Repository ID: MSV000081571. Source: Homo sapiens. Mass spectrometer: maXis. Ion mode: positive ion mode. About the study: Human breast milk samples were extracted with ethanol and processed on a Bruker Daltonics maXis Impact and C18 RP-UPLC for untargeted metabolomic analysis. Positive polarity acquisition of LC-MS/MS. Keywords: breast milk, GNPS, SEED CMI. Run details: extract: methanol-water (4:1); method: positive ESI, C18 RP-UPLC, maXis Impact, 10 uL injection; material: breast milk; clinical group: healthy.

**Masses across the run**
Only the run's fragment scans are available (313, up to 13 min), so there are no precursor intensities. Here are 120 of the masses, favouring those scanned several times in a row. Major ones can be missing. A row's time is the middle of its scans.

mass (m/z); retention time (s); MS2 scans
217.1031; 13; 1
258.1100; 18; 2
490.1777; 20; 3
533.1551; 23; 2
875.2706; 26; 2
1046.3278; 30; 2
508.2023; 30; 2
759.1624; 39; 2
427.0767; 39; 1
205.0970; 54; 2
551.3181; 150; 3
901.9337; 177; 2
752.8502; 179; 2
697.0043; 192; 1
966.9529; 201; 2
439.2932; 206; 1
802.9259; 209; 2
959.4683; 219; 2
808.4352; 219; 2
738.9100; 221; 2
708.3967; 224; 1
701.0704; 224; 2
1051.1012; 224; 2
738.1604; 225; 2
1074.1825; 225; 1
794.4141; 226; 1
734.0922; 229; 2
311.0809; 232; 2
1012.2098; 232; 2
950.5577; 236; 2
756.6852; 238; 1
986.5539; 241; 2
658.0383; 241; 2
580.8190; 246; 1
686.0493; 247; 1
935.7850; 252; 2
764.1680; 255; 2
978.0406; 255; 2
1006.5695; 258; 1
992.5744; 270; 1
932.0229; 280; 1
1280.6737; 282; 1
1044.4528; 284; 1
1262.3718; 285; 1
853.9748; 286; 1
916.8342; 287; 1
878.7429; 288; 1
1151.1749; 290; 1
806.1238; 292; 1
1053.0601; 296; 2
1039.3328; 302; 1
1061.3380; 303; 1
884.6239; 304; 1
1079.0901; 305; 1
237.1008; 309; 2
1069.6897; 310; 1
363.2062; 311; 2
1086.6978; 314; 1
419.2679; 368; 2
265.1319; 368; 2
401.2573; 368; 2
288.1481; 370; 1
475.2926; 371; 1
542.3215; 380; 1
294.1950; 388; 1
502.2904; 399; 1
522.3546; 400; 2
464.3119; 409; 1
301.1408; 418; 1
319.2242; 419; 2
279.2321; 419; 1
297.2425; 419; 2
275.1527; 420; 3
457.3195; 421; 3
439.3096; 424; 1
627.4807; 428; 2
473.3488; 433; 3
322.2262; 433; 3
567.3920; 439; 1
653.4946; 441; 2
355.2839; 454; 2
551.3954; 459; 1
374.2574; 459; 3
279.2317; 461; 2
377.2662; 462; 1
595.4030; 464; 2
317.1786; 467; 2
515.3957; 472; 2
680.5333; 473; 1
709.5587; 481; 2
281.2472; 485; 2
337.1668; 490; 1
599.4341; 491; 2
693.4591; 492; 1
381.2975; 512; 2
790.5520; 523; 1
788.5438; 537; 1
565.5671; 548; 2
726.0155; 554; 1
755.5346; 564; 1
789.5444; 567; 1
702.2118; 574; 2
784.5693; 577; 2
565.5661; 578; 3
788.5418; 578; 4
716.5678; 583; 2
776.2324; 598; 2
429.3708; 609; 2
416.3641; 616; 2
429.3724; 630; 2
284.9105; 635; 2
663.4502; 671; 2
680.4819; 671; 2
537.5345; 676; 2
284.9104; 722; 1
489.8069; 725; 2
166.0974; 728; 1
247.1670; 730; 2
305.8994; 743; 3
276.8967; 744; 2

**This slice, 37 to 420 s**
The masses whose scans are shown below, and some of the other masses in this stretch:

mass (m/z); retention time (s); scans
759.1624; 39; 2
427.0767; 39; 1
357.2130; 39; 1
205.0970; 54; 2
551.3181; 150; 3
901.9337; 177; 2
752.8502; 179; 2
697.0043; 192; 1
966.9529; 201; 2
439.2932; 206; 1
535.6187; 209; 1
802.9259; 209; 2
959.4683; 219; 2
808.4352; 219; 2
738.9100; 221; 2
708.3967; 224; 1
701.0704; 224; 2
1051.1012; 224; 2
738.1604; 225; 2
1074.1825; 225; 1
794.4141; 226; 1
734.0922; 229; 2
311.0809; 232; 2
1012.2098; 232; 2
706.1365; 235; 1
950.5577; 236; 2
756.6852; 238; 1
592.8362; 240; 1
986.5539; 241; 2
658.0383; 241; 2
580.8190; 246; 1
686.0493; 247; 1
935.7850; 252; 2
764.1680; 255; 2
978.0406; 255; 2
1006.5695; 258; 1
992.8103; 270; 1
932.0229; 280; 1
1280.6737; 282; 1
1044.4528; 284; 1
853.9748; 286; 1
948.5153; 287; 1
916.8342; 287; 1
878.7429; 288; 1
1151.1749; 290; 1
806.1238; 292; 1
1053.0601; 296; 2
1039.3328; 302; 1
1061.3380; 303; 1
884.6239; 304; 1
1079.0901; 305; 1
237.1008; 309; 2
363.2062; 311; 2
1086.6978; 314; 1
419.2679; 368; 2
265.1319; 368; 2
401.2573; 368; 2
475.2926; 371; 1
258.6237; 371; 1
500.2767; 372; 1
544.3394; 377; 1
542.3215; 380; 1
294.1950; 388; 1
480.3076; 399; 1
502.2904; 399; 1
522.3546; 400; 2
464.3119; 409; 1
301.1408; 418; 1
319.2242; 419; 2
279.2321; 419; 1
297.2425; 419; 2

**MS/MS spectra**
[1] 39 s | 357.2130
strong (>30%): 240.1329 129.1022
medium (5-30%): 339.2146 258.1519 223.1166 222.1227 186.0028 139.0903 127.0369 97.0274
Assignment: Likely formula C16H28N4O5 ([M+H]+, ion C16H29N4O5+). This scan alone may not settle the call.
Peak assignments: m/z 129.1022 C6H13N2O+; m/z 222.1227 C11H16N3O2+; m/z 240.1329 C11H18N3O3+

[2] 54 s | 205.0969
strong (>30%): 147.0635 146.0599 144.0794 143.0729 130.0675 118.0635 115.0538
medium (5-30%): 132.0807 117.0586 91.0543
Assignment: The ion is C11H13N2O2+. This scan alone may not settle the call.

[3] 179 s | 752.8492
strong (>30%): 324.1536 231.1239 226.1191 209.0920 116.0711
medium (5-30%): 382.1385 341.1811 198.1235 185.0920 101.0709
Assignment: Small ions: 116.0711 C5H10NO2+, 101.0709 C4H9N2O+.

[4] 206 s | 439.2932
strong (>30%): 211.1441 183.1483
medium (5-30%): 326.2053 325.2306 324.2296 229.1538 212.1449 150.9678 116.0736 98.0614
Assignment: Best ion formula, uncertain: C22H39N4O5+. This scan alone may not settle the call.
Peak assignments: m/z 183.1483 C10H19N2O+; m/z 211.1441 C11H19N2O2+; m/z 229.1538 C11H21N2O3+

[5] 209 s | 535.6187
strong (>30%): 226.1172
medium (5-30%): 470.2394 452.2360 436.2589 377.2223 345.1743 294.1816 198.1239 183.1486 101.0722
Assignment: Not annotated.

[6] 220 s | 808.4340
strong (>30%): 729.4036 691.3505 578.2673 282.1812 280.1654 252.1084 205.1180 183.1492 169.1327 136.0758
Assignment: Small ions: 136.0758 C8H10NO+.

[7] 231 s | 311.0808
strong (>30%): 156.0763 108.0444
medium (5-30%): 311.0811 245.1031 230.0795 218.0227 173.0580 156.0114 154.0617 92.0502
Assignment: Likely Sulfadimethoxine, COc1cc(NS(=O)(=O)c2ccc(N)cc2)nc(OC)n1 (C12H14N4O4S, [M+H]+).
Structure candidates for C12H14N4O4S [M+H]+, most likely first: Sulfadimethoxine, COc1cc(NS(=O)(=O)c2ccc(N)cc2)nc(OC)n1 78%; sulphamoprine, COc1cc(OC)nc(NS(=O)(=O)c2ccc(N)cc2)n1 9%; Sulfadoxine, COc1ncnc(NS(=O)(=O)c2ccc(N)cc2)c1OC 5%; something else 8%
Peak assignments: m/z 92.0502 C6H6N+; m/z 108.0444 C6H6NO+; m/z 154.0617 C6H8N3O2+; m/z 156.0114 C6H6NO2S+; m/z 156.0763 C6H10N3O2+; m/z 173.0580 C9H7N3O+•; m/z 218.0227 C6H8N3O4S+ (loss of C6H7N); m/z 245.1031 C12H13N4O2+ (loss of H2O2S); m/z 311.0811 precursor

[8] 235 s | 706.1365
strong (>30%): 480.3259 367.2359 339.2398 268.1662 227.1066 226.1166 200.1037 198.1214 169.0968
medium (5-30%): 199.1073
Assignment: No confident match or formula.

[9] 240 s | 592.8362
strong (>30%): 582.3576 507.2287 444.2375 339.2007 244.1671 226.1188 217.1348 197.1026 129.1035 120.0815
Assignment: Small ions: 120.0815 C8H10N+.

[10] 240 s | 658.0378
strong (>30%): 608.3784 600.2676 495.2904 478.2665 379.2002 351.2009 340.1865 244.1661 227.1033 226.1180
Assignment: Unknown.

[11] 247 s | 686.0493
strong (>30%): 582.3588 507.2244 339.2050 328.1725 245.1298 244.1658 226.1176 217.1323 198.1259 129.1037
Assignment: Unassigned.

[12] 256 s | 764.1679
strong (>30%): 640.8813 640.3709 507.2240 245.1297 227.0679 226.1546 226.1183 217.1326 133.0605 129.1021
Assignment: No annotation.

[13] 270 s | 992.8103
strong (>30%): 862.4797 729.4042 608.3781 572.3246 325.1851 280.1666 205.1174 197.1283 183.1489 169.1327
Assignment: No annotation.

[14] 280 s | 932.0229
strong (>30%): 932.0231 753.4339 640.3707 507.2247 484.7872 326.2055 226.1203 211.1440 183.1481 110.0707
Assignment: Small ions: 110.0707 C5H8N3+.

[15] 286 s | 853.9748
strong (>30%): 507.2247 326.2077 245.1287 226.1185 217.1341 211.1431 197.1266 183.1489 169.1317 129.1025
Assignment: Small ions: 129.1025 C6H13N2O+.

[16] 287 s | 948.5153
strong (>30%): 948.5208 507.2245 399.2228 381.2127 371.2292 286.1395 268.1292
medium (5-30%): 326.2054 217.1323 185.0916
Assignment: Unassigned.

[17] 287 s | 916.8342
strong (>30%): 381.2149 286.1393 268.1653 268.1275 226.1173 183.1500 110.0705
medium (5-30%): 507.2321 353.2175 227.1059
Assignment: Small ions: 110.0705 C5H8N3+.

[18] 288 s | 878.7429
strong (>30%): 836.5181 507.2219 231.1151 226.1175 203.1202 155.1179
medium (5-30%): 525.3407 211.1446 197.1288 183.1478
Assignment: Small ions: 155.1179 C8H15N2O+.

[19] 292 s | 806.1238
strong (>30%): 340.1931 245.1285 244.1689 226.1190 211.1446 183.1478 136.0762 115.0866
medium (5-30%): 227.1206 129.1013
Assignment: Small ions: 136.0762 C8H10NO+, 115.0866 C5H11N2O+.

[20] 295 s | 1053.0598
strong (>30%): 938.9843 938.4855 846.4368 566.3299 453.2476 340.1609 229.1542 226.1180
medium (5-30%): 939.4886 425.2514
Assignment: No confident match or formula.

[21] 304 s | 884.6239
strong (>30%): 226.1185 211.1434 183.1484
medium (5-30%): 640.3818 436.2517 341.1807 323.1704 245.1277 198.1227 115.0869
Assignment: Small ions: 115.0869 C5H11N2O+.

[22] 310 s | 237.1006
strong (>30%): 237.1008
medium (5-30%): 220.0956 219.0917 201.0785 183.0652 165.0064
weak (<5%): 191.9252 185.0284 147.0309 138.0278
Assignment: Best ion formula, uncertain: C15H13N2O+. This scan alone may not settle the call.

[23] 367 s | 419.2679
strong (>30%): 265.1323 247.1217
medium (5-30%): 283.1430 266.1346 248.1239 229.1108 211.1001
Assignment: Formula candidates: C27H35N2O2+ 0.49.

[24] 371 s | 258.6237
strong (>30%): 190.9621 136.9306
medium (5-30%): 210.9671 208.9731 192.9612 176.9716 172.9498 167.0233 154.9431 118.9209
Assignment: Likely inorganic or metal-containing ion.

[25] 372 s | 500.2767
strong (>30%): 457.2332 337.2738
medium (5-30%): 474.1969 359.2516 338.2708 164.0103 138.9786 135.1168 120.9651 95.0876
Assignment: Probably LPE 20:5, C25H42NO7P, as [M+H]+.
Peak assignments: m/z 135.1168 C10H15+; m/z 138.9786 C2H4O5P+; m/z 164.0103 C4H7NO4P+; m/z 337.2738 C21H37O3+; m/z 457.2332 C23H38O7P+ (loss of C2H5N)

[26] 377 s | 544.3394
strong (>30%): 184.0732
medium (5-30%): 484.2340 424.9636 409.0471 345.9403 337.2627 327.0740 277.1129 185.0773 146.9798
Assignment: Likely formula C28H50NO7P ([M+H]+, ion C28H51NO7P+).
Peak assignments: m/z 184.0732 C5H15NO4P+

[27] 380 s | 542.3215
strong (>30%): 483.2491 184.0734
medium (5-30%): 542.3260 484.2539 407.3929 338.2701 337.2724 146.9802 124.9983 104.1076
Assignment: Best ion formula, uncertain: C26H50NNaO7P+.
Peak assignments: m/z 104.1076 C5H14NO+; m/z 338.2701 C20H36NO3+; m/z 483.2491 C23H41NaO7P+ (loss of C3H9N); m/z 542.3260 precursor

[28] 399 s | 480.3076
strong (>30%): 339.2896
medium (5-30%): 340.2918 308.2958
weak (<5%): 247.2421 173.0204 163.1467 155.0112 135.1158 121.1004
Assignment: Level 3: LPE 18:1 | C23H46NO7P | [M+H]+.
Peak assignments: m/z 308.2958 C20H38NO+; m/z 339.2896 C21H39O3+

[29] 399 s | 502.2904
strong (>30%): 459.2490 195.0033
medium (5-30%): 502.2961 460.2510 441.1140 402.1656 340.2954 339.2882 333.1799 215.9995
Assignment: Elutes with scan 28, and together they fit one molecule, C23H46NO7P, as [M+H]+ there and [M+Na]+ here. That would make the ion C23H46NNaO7P+.
Peak assignments: m/z 195.0033 C3H9NaO6P+; m/z 333.1799 C14H31NaO5P+; m/z 402.1656 C16H30NNaO7P+; m/z 459.2490 C21H41NaO7P+ (loss of C2H5N)

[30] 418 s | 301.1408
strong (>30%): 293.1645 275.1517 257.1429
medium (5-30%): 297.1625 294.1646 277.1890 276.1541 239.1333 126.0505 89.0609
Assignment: The ion is C16H22NaO4+. Another ion of the same compound would help confirm this. Some main peaks are unassigned, so the spectrum may be mixed.

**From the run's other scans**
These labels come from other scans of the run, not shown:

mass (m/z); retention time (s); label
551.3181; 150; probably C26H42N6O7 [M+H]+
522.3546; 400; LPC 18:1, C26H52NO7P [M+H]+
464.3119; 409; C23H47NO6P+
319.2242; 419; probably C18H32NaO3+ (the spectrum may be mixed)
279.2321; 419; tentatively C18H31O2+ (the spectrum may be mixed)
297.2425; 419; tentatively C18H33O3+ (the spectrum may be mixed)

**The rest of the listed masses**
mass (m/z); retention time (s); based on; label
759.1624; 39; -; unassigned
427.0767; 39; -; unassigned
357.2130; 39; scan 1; probably C16H28N4O5 [M+H]+
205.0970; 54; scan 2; probably C11H13N2O2+
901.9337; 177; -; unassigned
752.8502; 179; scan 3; unassigned
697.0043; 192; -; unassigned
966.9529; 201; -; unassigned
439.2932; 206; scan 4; tentatively C22H39N4O5+
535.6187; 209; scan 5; unassigned
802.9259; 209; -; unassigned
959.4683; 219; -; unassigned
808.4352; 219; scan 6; unassigned
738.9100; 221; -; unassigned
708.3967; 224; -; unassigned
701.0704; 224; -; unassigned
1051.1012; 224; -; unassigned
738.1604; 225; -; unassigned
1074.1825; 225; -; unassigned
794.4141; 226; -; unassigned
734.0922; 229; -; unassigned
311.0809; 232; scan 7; likely Sulfadimethoxine, C12H14N4O4S [M+H]+, often an added standard
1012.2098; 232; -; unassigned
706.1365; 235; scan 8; unassigned
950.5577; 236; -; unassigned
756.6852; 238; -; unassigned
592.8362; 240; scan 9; unassigned
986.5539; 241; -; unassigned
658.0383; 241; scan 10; unassigned
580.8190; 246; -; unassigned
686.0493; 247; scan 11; unassigned
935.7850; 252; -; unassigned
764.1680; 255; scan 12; unassigned
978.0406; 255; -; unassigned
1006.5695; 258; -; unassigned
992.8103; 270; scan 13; unassigned
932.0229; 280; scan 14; unassigned
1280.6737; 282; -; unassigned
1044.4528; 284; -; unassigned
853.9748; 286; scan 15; unassigned
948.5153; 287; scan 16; unassigned
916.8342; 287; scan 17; unassigned
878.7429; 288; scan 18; unassigned
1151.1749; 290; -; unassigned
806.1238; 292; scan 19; unassigned
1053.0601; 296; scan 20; unassigned
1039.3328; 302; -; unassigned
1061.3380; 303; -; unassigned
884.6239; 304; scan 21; unassigned
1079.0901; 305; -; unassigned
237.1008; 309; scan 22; tentatively C15H13N2O+
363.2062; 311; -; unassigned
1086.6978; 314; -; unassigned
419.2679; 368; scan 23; unassigned
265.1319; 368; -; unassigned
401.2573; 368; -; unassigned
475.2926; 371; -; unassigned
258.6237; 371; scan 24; probably an inorganic or metal-containing ion
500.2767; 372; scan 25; likely LPE 20:5, C25H42NO7P [M+H]+
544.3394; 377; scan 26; probably C28H50NO7P [M+H]+
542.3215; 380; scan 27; tentatively C26H50NNaO7P+
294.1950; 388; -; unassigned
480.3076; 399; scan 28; LPE 18:1, C23H46NO7P [M+H]+
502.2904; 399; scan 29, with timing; probably [M+Na]+ of the molecule that gives 480.3076 (LPE 18:1)
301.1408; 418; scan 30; probably C16H22NaO4+ (the spectrum may be mixed)

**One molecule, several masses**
- At 399 s, 2 masses probably come from one molecule, LPE 18:1 (C23H46NO7P): 480.3076 [M+H]+ and 502.2904 [M+Na]+.